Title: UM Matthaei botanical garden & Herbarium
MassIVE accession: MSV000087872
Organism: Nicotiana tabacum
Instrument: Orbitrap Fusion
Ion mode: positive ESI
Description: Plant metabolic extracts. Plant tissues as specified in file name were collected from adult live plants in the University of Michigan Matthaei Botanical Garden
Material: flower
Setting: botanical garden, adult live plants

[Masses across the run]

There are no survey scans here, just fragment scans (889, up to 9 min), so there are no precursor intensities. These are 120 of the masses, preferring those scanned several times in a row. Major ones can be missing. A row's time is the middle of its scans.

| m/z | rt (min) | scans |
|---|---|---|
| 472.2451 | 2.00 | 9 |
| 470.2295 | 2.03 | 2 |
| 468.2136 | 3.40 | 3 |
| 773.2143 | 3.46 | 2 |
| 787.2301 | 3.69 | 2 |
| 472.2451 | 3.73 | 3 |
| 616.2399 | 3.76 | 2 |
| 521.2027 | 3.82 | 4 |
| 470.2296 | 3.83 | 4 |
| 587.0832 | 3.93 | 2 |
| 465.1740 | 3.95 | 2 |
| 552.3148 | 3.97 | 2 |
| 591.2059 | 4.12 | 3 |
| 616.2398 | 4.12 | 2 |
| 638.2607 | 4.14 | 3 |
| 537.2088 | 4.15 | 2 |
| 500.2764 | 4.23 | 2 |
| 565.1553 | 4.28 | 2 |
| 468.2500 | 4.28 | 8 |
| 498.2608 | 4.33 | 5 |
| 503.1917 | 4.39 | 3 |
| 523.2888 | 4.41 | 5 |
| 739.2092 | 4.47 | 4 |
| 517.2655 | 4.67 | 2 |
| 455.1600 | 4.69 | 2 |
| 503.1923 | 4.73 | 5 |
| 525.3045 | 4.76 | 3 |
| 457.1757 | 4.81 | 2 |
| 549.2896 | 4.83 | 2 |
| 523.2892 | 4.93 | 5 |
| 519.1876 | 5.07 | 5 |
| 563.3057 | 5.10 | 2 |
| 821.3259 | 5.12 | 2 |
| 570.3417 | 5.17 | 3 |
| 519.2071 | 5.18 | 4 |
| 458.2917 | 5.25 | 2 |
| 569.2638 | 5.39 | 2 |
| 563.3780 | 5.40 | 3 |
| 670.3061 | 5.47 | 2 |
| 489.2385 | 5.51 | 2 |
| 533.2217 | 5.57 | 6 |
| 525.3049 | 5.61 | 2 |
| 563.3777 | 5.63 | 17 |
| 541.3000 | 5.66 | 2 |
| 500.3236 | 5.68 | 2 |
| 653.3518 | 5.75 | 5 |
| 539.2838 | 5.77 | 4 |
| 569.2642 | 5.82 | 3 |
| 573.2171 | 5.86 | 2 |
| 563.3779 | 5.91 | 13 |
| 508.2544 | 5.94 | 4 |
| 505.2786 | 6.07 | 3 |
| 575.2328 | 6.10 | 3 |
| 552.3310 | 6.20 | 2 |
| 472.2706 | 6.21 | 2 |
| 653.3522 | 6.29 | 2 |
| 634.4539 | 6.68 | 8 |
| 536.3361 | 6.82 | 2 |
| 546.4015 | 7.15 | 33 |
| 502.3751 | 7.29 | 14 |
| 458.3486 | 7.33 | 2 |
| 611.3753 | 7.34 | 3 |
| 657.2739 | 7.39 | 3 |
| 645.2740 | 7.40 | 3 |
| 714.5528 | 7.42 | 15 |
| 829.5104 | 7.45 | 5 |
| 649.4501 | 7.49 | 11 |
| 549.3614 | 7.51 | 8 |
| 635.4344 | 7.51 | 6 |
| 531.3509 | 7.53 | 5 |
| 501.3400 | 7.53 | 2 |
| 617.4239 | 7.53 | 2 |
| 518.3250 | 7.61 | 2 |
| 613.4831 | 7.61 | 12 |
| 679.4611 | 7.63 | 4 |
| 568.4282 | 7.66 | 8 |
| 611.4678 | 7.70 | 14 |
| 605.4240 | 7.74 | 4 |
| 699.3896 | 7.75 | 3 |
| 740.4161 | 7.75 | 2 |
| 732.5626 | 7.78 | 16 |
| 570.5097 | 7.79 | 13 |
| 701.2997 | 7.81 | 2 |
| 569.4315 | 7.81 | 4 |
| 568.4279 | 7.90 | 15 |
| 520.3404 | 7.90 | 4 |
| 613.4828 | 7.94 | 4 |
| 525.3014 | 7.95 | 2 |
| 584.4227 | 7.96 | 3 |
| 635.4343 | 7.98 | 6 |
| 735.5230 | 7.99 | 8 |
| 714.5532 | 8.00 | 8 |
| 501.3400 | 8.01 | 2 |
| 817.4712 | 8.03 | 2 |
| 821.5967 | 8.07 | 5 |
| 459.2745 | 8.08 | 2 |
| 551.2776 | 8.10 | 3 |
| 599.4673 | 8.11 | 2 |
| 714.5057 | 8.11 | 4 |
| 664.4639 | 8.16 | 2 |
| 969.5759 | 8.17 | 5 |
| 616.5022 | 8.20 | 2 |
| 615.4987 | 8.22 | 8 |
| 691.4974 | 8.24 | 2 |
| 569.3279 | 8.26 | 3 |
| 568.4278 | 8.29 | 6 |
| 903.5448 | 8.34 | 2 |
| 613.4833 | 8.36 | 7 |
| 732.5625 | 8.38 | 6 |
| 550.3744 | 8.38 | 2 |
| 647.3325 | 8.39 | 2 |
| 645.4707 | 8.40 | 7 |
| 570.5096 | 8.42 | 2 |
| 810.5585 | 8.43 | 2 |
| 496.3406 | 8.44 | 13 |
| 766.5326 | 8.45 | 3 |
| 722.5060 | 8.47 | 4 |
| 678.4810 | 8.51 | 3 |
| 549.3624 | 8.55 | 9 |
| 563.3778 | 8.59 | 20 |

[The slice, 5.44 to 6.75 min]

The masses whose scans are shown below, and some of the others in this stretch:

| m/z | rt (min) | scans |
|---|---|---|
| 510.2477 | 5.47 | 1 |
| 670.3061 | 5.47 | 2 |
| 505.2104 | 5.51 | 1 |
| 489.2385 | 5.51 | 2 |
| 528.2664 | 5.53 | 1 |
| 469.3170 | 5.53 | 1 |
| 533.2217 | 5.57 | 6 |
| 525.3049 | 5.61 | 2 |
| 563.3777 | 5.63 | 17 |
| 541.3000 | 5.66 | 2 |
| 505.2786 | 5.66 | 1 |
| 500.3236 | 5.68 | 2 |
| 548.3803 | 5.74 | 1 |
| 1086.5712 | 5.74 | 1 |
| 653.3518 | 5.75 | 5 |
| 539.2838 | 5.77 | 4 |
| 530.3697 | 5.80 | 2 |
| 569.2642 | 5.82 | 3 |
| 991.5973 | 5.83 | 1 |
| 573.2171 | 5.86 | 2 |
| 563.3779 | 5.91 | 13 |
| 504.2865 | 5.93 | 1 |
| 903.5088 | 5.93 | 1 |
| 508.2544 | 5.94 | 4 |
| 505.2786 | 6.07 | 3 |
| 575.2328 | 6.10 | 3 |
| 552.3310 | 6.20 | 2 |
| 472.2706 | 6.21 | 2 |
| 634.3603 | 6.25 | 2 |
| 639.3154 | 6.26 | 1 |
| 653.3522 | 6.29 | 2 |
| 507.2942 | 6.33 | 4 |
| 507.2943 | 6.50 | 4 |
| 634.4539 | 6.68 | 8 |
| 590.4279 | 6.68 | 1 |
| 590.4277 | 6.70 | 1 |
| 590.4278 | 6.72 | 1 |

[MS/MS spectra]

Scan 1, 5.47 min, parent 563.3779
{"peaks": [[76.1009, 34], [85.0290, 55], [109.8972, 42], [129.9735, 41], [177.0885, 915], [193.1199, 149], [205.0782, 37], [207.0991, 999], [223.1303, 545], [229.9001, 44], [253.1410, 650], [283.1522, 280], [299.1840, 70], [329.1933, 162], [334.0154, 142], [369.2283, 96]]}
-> Candidate ion formulas, none certain: C27H56NaO10+, score 0.57. If right, neutral C27H56O10, [M+Na]+. Under C27H56NaO10+: peaks explained: 329.1933 C15H30NaO6+, 299.1840 C14H28NaO5+, 85.0290 C4H5O2+. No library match.

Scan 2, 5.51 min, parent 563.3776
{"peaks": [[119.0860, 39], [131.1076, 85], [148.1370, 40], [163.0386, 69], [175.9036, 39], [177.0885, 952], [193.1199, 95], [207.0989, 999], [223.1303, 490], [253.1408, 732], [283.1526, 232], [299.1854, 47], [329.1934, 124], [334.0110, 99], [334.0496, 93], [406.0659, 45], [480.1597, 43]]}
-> Candidate ion formulas, none certain: C27H56NaO10+, score 0.66. If right, neutral C27H56O10, [M+Na]+. Under C27H56NaO10+: fragments: 329.1934 C15H30NaO6+, 299.1854 C16H27O5+, 163.0386 C9H7O3+, 131.1076 C7H15O2+. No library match.

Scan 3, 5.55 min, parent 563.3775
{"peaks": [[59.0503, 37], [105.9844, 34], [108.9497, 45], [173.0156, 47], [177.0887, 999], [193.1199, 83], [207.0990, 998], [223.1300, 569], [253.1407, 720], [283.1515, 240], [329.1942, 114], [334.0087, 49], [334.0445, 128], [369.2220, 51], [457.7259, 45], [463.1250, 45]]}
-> Candidate ion formulas, none certain: C27H56NaO10+, score 0.68. If right, neutral C27H56O10, [M+Na]+. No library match.

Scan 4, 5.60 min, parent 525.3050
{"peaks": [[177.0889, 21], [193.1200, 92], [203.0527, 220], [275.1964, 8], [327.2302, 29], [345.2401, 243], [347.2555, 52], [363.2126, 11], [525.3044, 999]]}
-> C26H46NaO9+; most likely C26H46O9 as [M+Na]+. No structure assigned. Class: Prenol lipids.
Annotated peaks:
177.0889 = C9H14NaO2+
193.1200 = C10H18NaO2+
203.0527 = C6H12NaO6+
327.2302 = C20H32NaO2+ loss of C6H14O7
345.2401 = C20H34NaO3+ loss of C6H12O6
347.2555 = C20H36NaO3+ loss of C6H10O6
525.3044 = precursor

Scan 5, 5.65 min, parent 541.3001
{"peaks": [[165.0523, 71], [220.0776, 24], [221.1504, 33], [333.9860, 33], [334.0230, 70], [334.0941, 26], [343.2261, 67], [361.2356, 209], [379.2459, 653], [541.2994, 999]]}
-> Neutral losses: C6H10O5 to 379.2459, C6H12O6 to 361.2356. Formula: undetermined. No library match.

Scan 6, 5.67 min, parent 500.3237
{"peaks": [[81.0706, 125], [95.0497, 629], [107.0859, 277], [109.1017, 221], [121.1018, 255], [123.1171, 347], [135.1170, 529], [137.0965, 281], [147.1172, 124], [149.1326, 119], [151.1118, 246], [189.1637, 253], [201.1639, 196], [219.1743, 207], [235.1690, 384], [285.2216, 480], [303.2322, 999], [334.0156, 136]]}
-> Best ion formula, uncertain: C26H46NO8+.
Annotated peaks:
81.0706 = C6H9+
95.0497 = C6H7O+
107.0859 = C8H11+
109.1017 = C8H13+
121.1018 = C9H13+
123.1171 = C9H15+
135.1170 = C10H15+
137.0965 = C9H13O+
147.1172 = C11H15+
149.1326 = C11H17+
151.1118 = C10H15O+
189.1637 = C14H21+
201.1639 = C15H21+
219.1743 = C15H23O+
235.1690 = C15H23O2+
303.2322 = C20H31O2+ loss of C6H15NO6

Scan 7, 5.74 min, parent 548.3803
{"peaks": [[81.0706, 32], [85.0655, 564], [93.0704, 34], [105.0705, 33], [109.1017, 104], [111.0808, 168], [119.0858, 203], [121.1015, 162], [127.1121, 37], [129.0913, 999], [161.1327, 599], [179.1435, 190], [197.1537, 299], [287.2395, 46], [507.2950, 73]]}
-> Best ion formula, uncertain: C28H54NO9+.
Annotated peaks:
85.0655 = C5H9O+
109.1017 = C8H13+
111.0808 = C7H11O+
119.0858 = C9H11+
121.1015 = C9H13+
129.0913 = C7H13O2+
161.1327 = C12H17+
179.1435 = C12H19O+
197.1537 = C12H21O2+

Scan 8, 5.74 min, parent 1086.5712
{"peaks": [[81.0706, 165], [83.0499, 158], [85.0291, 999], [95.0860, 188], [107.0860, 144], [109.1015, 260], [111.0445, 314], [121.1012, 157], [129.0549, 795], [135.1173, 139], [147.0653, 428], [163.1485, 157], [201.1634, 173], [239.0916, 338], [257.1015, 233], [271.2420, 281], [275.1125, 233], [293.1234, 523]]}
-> Tentatively C=CC(C)(CCC=C(C)CCC=C(C)CCC=C(C)COC1OC(COC2OC(C)C(O)C(O)C2O)C(OC2OC(C)C(O)C(O)C2O)C(O)C1O)OC1OC(CO)C(OC2OC(C)C(O)C(O)C2O)C(O)C1O or a related isomer (C50H84O24, [M+NH4]+). Class: Prenol lipids.
Annotated peaks:
81.0706 = C6H9+
83.0499 = C5H7O+
85.0291 = C4H5O2+
95.0860 = C7H11+
107.0860 = C8H11+
109.1015 = C8H13+
111.0445 = C6H7O2+
121.1012 = C9H13+
129.0549 = C6H9O3+
135.1173 = C10H15+
147.0653 = C6H11O4+
163.1485 = C12H19+
201.1634 = C15H21+
239.0916 = C12H15O5+
257.1015 = C12H17O6+
271.2420 = C20H31+
275.1125 = C12H19O7+
293.1234 = C12H21O8+
Candidates for C50H84O24 [M+NH4]+, with the chance of each:
C=CC(C)(CCC=C(C)CCC=C(C)CCC=C(C)COC1OC(COC2OC(C)C(O)C(O)C2O)C(OC2OC(C)C(O)C(O)C2O)C(O)C1O)OC1OC(CO)C(OC2OC(C)C(O)C(O)C2O)C(O)C1O 0.29
other 0.71

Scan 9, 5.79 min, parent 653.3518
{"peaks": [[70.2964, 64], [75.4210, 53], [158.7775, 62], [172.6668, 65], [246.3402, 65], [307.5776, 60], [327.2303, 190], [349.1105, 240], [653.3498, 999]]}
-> C32H54NaO12+; most likely C32H54O12 as [M+Na]+. No structure assigned. Class: Prenol lipids.
Annotated peaks:
327.2303 = C20H32NaO2+
349.1105 = C12H22NaO10+
653.3498 = precursor

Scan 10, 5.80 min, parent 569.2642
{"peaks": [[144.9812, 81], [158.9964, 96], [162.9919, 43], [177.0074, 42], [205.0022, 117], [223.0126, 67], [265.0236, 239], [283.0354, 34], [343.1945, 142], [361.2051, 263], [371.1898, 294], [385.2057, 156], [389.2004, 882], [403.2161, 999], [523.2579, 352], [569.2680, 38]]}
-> Neutral losses: CH2O2 to 523.2579, C6H12O6 to 389.2004. Candidate ion formulas, none certain: C26H41N4O8S+, score 0.11. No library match.

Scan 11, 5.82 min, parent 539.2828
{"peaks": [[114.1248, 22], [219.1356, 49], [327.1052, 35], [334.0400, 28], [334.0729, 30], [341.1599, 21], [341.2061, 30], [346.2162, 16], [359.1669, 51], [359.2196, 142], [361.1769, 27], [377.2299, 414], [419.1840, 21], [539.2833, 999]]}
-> C26H44NaO10+; most likely C26H44O10 as [M+Na]+. No structure assigned. This scan alone may not settle the call.
Annotated peaks:
219.1356 = C12H20NaO2+
327.1052 = C13H20NaO8+
341.1599 = C17H25O7+ loss of C9H19NaO3
359.2196 = C20H32NaO4+ loss of C6H12O6
377.2299 = C20H34NaO5+ loss of C6H10O5
539.2833 = precursor

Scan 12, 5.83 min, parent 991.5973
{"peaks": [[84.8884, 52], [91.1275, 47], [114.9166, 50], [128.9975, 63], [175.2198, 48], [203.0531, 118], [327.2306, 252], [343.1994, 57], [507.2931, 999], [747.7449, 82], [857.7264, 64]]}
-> Best ion formula, uncertain: C52H88NaO16+.
Annotated peaks:
203.0531 = C6H12NaO6+
327.2306 = C20H32NaO2+

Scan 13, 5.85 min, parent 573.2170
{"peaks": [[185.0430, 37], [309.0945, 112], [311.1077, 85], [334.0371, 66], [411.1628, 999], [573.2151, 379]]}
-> Neutral losses: C6H10O5 to 411.1628. Candidate ion formulas, none certain: C30H37O9S+, score 0.21. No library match.

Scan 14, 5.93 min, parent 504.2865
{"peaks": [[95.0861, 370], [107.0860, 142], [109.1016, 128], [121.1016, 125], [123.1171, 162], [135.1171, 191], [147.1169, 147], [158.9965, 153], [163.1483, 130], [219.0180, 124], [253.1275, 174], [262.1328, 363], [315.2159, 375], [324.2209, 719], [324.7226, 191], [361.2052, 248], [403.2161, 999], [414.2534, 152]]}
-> Fragments with one fitting formula: 163.1483 C12H19+, 147.1169 C11H15+, 135.1171 C10H15+, 123.1171 C9H15+, 121.1016 C9H13+, 109.1016 C8H13+, 107.0860 C8H11+, 95.0861 C7H11+. Formula: undetermined. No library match.

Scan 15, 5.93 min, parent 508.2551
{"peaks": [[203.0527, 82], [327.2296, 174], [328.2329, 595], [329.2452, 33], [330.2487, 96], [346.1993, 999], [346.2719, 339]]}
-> Best ion formula, uncertain: C26H38NO9+. This scan alone may not settle the call.

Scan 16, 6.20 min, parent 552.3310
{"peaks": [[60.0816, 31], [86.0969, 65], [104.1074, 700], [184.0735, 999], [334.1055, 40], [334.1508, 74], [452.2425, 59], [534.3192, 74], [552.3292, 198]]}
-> A weak lead: LPC 18:2;O2, C26H50NO9P, [M+H]+.
Annotated peaks:
86.0969 = C5H12N+
104.1074 = C5H14NO+
184.0735 = C5H15NO4P+
452.2425 = C20H39NO8P+ loss of C6H12O
534.3192 = C26H49NO8P+ loss of H2O
552.3292 = precursor

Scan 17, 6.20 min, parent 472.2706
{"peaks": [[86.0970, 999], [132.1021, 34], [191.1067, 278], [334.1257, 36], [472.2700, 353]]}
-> C27H38NO6+; most likely C27H37NO6 as [M+H]+. No structure assigned. This scan alone may not settle the call.
Annotated peaks:
86.0970 = C5H12N+
191.1067 = C12H15O2+
472.2700 = precursor

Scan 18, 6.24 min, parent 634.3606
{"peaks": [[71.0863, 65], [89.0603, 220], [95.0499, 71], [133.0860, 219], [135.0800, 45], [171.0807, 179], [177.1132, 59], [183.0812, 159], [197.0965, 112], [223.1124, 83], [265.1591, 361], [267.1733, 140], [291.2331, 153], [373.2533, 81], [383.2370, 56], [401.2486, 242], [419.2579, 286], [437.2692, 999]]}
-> Best ion formula, uncertain: C34H52NO10+.
Annotated peaks:
71.0863 = C5H11+
95.0499 = C6H7O+
135.0800 = C9H11O+
171.0807 = C12H11O+
183.0812 = C13H11O+
197.0965 = C14H13O+
223.1124 = C16H15O+
265.1591 = C19H21O+
291.2331 = C19H31O2+
437.2692 = C28H37O4+ loss of C6H15NO6
Candidates for C34H48O10 [M+NH4]+, with the chance of each:
CC1=C(COC2OC(CO)C(O)C(O)C2O)C(=O)OC(C(C)C2CCC3C4C(O)C=C5CC=CC(=O)C5(C)C4CCC23C)C1 0.13
other 0.87

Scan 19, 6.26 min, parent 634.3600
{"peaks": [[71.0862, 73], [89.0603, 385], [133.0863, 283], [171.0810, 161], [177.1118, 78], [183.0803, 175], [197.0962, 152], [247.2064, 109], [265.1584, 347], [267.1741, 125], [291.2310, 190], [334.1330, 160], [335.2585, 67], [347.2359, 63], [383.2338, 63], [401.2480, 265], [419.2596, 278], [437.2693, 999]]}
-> Best ion formula, uncertain: C34H52NO10+.
Annotated peaks:
71.0862 = C5H11+
171.0810 = C12H11O+
183.0803 = C13H11O+
197.0962 = C14H13O+
247.2064 = C17H27O+
265.1584 = C19H21O+
267.1741 = C19H23O+
335.2585 = C21H35O3+
437.2693 = C28H37O4+ loss of C6H15NO6
Candidates for C34H48O10 [M+NH4]+, with the chance of each:
CC1=C(COC2OC(CO)C(O)C(O)C2O)C(=O)OC(C(C)C2CCC3C4C(O)C=C5CC=CC(=O)C5(C)C4CCC23C)C1 0.13
other 0.87

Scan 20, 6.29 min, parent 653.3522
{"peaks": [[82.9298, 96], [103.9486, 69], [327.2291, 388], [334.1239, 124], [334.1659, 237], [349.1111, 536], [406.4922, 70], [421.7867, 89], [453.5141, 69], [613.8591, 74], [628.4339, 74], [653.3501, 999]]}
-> C32H54NaO12+; most likely C32H54O12 as [M+Na]+. No structure assigned. Class: Prenol lipids. This scan alone may not settle the call.
Annotated peaks:
327.2291 = C20H32NaO2+
349.1111 = C12H22NaO10+
653.3501 = precursor

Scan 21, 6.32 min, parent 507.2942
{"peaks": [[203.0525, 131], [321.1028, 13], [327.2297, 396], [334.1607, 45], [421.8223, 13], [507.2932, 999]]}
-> C26H44NaO8+; most likely C26H44O8 as [M+Na]+. No structure assigned. Class: Prenol lipids.
Annotated peaks:
203.0525 = C6H12NaO6+
327.2297 = C20H32NaO2+ loss of C6H12O6
507.2932 = precursor
Candidates for C26H44O8 [M+Na]+, with the chance of each:
C=C1C(OC2OC(CO)C(O)C(O)C2O)CC2C(C)(C)C(O)CCC2(C)C1CCC(C)=CCO 0.13
other 0.87

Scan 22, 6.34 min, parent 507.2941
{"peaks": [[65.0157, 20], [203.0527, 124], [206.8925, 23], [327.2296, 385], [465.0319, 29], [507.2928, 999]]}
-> C26H44NaO8+; most likely C26H44O8 as [M+Na]+. No structure assigned.
Annotated peaks:
203.0527 = C6H12NaO6+
327.2296 = C20H32NaO2+ loss of C6H12O6
507.2928 = precursor
Candidates for C26H44O8 [M+Na]+, with the chance of each:
C=C1C(OC2OC(CO)C(O)C(O)C2O)CC2C(C)(C)C(O)CCC2(C)C1CCC(C)=CCO 0.38
other 0.62

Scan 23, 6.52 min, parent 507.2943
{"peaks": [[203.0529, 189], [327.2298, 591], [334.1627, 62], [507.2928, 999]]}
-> C26H44NaO8+; most likely C26H44O8 as [M+Na]+. No structure assigned. Class: Prenol lipids.
Annotated peaks:
203.0529 = C6H12NaO6+
327.2298 = C20H32NaO2+ loss of C6H12O6
507.2928 = precursor
Candidates for C26H44O8 [M+Na]+, with the chance of each:
C=C1C(OC2OC(CO)C(O)C(O)C2O)CC2C(C)(C)C(O)CCC2(C)C1CCC(C)=CCO 0.13
other 0.87

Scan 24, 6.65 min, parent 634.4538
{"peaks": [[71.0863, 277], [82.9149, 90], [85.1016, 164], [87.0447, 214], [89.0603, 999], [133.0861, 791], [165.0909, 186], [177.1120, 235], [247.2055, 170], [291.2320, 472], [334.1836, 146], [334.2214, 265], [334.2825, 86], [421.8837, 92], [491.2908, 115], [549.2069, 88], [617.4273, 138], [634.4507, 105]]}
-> [M+NH4]+ of C33H60O10. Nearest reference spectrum Nonoxynol-9, CCCCCCCCCc1ccc(OCCOCCOCCOCCOCCOCCOCCOCCOCCO)cc1; the fit is partial, so an isomer is as likely. Belongs to Benzenoids > Phenol ethers.
Annotated peaks:
71.0863 = C5H11+
85.1016 = C6H13+
87.0447 = C4H7O2+
89.0603 = C4H9O2+
133.0861 = C6H13O3+
165.0909 = C10H13O2+
177.1120 = C8H17O4+
247.2055 = C17H27O+
291.2320 = C19H31O2+
617.4273 = C33H61O10+ loss of NH3
634.4507 = precursor

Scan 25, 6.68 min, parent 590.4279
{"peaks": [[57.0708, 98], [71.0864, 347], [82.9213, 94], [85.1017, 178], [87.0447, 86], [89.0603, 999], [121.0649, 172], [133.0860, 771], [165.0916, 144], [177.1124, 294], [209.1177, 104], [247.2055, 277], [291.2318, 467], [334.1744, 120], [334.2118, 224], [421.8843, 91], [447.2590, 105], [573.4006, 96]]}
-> Tentatively CCCCCCCCCc1ccc(OCCOCCOCCOCCOCCOCCOCCOCCO)cc1 or a related isomer (C31H56O9, [M+NH4]+). Class: Phenol ethers.
Annotated peaks:
57.0708 = C4H9+
71.0864 = C5H11+
85.1017 = C6H13+
87.0447 = C4H7O2+
121.0649 = C8H9O+
165.0916 = C10H13O2+
209.1177 = C12H17O3+
247.2055 = C17H27O+
291.2318 = C19H31O2+
447.2590 = C22H39O9+ loss of C9H21N
573.4006 = C31H57O9+ loss of NH3
Candidates for C31H56O9 [M+NH4]+, with the chance of each:
CCCCCCCCCc1ccc(OCCOCCOCCOCCOCCOCCOCCOCCO)cc1 0.42
CCCCCCC(C)(C)c1ccc(OCCOCCOCCOCCOCCOCCOCCOCCO)cc1 0.07
CCC(C)CCC(CC)c1ccc(OCCOCCOCCOCCOCCOCCOCCOCCO)cc1 0.03
other 0.48

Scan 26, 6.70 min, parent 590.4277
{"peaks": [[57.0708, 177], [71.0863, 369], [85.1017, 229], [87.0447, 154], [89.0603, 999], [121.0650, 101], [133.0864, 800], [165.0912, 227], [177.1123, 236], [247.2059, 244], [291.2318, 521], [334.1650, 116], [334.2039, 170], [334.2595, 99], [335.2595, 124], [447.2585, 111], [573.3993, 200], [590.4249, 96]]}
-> Tentatively CCCCCCCCCc1ccc(OCCOCCOCCOCCOCCOCCOCCOCCO)cc1 or a related isomer (C31H56O9, [M+NH4]+). Class: Phenol ethers.
Annotated peaks:
57.0708 = C4H9+
71.0863 = C5H11+
85.1017 = C6H13+
87.0447 = C4H7O2+
121.0650 = C8H9O+
165.0912 = C10H13O2+
247.2059 = C17H27O+
291.2318 = C19H31O2+
334.2595 = C17H36NO5+
447.2585 = C22H39O9+ loss of C9H21N
573.3993 = C31H57O9+ loss of NH3
590.4249 = precursor
Candidates for C31H56O9 [M+NH4]+, with the chance of each:
CCCCCCCCCc1ccc(OCCOCCOCCOCCOCCOCCOCCOCCO)cc1 0.42
CCCCCCC(C)(C)c1ccc(OCCOCCOCCOCCOCCOCCOCCOCCO)cc1 0.07
CCC(C)CCC(CC)c1ccc(OCCOCCOCCOCCOCCOCCOCCOCCO)cc1 0.03
other 0.48

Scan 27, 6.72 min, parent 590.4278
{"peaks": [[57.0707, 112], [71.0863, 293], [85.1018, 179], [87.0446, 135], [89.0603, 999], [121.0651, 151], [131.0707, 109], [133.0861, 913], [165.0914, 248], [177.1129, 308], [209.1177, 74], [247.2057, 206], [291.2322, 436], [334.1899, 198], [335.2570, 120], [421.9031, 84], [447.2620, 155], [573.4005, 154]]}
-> Tentatively CCCCCCCCCc1ccc(OCCOCCOCCOCCOCCOCCOCCOCCO)cc1 or a related isomer (C31H56O9, [M+NH4]+). Class: Phenol ethers.
Annotated peaks:
57.0707 = C4H9+
71.0863 = C5H11+
85.1018 = C6H13+
87.0446 = C4H7O2+
121.0651 = C8H9O+
131.0707 = C6H11O3+
165.0914 = C10H13O2+
209.1177 = C12H17O3+
247.2057 = C17H27O+
291.2322 = C19H31O2+
447.2620 = C22H39O9+ loss of C9H21N
573.4005 = C31H57O9+ loss of NH3
Candidates for C31H56O9 [M+NH4]+, with the chance of each:
CCCCCCCCCc1ccc(OCCOCCOCCOCCOCCOCCOCCOCCO)cc1 0.42
CCCCCCC(C)(C)c1ccc(OCCOCCOCCOCCOCCOCCOCCOCCO)cc1 0.07
CCC(C)CCC(CC)c1ccc(OCCOCCOCCOCCOCCOCCOCCOCCO)cc1 0.03
other 0.48

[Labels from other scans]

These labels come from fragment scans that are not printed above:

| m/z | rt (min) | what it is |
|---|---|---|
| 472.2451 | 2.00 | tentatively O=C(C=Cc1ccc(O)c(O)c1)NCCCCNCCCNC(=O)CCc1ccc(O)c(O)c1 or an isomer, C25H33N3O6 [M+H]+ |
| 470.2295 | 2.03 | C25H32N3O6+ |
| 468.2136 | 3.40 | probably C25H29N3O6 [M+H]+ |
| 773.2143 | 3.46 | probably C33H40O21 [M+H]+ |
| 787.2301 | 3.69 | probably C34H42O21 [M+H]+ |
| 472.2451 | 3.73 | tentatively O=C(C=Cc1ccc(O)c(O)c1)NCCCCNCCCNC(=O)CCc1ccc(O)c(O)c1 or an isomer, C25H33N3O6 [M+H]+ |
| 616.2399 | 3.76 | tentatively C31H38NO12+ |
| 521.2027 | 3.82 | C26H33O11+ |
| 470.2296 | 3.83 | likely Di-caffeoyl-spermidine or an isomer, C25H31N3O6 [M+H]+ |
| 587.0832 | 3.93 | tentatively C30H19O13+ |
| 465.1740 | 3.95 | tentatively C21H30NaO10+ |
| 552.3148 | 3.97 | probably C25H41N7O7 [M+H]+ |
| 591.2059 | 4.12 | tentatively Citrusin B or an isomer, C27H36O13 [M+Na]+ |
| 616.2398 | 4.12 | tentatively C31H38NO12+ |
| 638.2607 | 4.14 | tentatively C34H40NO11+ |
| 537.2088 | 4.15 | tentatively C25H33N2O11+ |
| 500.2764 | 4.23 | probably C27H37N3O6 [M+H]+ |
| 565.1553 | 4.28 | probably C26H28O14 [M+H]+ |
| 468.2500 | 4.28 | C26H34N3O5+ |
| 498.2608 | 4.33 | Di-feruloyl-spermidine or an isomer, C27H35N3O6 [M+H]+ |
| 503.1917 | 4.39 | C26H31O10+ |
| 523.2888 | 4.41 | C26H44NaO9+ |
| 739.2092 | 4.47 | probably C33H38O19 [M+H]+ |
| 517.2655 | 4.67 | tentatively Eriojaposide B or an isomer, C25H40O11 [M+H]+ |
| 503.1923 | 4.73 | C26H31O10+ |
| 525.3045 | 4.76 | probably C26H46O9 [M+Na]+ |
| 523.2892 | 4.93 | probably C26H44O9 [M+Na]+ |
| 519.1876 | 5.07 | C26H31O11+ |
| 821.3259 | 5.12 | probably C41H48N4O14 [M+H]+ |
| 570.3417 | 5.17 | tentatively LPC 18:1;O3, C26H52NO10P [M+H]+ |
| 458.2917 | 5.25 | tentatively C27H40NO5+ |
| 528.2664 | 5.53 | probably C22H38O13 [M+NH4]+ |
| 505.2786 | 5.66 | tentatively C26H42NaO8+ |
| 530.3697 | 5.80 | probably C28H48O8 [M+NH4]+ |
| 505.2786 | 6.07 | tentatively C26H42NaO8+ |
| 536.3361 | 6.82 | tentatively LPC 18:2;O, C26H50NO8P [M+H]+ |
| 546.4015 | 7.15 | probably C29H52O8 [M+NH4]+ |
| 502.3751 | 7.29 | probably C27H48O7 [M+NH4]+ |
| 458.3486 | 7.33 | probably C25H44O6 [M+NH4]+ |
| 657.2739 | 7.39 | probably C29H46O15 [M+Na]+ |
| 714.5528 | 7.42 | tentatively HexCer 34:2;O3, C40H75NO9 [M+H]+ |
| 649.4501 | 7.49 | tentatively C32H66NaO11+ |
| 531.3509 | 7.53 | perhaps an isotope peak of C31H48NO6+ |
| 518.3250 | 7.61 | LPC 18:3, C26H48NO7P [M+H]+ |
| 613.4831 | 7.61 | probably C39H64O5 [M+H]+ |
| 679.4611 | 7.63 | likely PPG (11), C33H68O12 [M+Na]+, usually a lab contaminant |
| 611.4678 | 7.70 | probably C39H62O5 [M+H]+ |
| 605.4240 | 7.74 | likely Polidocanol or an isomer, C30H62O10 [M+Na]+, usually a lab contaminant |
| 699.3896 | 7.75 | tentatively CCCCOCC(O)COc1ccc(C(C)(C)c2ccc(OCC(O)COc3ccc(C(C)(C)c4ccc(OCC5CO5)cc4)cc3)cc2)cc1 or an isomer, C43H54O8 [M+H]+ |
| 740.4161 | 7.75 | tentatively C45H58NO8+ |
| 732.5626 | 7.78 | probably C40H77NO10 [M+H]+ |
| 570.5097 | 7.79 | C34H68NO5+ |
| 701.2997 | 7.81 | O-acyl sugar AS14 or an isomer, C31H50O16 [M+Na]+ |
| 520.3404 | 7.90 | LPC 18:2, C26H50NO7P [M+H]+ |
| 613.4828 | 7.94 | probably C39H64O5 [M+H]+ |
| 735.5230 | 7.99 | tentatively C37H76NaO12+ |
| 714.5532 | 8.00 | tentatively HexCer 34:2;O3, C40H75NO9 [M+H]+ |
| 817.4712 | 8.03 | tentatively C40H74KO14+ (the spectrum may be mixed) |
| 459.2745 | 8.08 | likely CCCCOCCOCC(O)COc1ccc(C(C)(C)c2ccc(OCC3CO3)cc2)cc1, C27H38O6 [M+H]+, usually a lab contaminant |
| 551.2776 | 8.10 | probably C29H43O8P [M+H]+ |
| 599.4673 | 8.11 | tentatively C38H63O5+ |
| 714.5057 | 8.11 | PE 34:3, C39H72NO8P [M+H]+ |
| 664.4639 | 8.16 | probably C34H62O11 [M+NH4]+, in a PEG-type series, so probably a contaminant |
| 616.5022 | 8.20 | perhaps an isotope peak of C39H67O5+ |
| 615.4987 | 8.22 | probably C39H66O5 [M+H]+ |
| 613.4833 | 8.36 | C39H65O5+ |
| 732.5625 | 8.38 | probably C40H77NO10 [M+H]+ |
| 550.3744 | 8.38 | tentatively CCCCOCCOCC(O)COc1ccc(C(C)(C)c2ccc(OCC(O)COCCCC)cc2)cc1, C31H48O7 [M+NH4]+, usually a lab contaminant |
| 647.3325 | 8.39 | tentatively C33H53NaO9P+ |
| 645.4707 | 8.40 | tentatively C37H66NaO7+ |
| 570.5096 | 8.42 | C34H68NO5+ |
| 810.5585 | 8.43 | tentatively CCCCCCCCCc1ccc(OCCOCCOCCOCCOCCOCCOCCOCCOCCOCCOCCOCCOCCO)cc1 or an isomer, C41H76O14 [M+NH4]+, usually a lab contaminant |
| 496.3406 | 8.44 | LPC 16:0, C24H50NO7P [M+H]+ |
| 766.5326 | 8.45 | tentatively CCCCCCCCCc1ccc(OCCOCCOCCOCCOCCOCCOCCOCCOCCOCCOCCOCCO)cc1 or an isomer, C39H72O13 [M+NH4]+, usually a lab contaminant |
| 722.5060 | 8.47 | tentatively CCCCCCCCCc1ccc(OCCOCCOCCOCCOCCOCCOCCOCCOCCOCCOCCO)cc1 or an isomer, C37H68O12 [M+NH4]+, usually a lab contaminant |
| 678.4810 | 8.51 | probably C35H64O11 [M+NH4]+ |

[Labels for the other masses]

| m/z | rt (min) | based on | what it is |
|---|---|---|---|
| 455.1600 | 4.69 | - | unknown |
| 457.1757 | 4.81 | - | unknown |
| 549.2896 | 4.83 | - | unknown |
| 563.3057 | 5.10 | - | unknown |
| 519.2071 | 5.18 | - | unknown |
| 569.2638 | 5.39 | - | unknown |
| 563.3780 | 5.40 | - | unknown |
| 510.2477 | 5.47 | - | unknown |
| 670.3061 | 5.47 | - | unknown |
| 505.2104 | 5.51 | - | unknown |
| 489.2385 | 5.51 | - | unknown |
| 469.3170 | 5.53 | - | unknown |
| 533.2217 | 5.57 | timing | probably [M+Na]+ of the molecule that gives 528.2664 (C22H38O13) |
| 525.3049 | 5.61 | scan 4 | probably C26H46O9 [M+Na]+ |
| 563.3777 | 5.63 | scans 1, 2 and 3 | unknown |
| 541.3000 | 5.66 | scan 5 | unknown |
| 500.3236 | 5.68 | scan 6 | tentatively C26H46NO8+ |
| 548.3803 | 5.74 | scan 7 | tentatively C28H54NO9+ |
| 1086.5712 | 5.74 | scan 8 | tentatively C=CC(C)(CCC=C(C)CCC=C(C)CCC=C(C)COC1OC(COC2OC(C)C(O)C(O)C2O)C(OC2OC(C)C(O)C(O)C2O)C(O)C1O)OC1OC(CO)C(OC2OC(C)C(O)C(O)C2O)C(O)C1O or an isomer, C50H84O24 [M+NH4]+ |
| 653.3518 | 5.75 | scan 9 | probably C32H54O12 [M+Na]+ |
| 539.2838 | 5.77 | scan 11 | probably C26H44O10 [M+Na]+ |
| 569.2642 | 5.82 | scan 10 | unknown |
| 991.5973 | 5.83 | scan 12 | tentatively C52H88NaO16+ |
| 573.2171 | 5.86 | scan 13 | unknown |
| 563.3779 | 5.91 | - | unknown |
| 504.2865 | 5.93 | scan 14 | unknown |
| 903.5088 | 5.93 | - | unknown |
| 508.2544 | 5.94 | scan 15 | tentatively C26H38NO9+ |
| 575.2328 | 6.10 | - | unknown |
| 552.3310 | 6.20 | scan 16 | tentatively LPC 18:2;O2, C26H50NO9P [M+H]+ |
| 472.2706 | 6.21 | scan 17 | probably C27H37NO6 [M+H]+ |
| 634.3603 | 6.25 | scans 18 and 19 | tentatively C34H52NO10+ |
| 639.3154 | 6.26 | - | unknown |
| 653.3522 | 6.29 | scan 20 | probably C32H54O12 [M+Na]+ |
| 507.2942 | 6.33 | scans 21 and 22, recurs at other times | probably C26H44O8 [M+Na]+ (perhaps background, or a peak's tail) |
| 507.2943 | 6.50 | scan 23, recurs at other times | probably C26H44O8 [M+Na]+ (perhaps background, or a peak's tail) |
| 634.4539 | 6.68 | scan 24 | tentatively Nonoxynol-9 or an isomer, C33H60O10 [M+NH4]+, usually a lab contaminant |
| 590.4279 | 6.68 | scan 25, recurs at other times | tentatively CCCCCCCCCc1ccc(OCCOCCOCCOCCOCCOCCOCCOCCO)cc1 or an isomer, C31H56O9 [M+NH4]+, usually a lab contaminant (perhaps background, or a peak's tail) |
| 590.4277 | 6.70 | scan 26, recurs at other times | tentatively CCCCCCCCCc1ccc(OCCOCCOCCOCCOCCOCCOCCOCCO)cc1 or an isomer, C31H56O9 [M+NH4]+, usually a lab contaminant (perhaps background, or a peak's tail) |
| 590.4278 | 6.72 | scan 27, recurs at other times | tentatively CCCCCCCCCc1ccc(OCCOCCOCCOCCOCCOCCOCCOCCO)cc1 or an isomer, C31H56O9 [M+NH4]+, usually a lab contaminant (perhaps background, or a peak's tail) |
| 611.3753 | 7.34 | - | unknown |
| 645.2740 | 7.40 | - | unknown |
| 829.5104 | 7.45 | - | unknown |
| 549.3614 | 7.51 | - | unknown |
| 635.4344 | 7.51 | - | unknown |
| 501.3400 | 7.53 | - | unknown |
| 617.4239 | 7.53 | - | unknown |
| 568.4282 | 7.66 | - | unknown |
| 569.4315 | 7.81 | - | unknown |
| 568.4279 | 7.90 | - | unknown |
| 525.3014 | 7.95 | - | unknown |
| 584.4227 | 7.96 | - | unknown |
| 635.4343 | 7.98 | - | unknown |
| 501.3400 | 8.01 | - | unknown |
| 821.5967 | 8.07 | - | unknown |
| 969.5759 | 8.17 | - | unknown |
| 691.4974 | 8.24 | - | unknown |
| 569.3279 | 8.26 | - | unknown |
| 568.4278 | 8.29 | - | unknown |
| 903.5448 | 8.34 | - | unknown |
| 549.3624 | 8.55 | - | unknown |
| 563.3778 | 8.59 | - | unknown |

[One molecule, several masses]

- At 5.53 min, 2 masses probably come from one molecule, C22H38O13: 528.2664 [M+NH4]+ and 533.2217 [M+Na]+.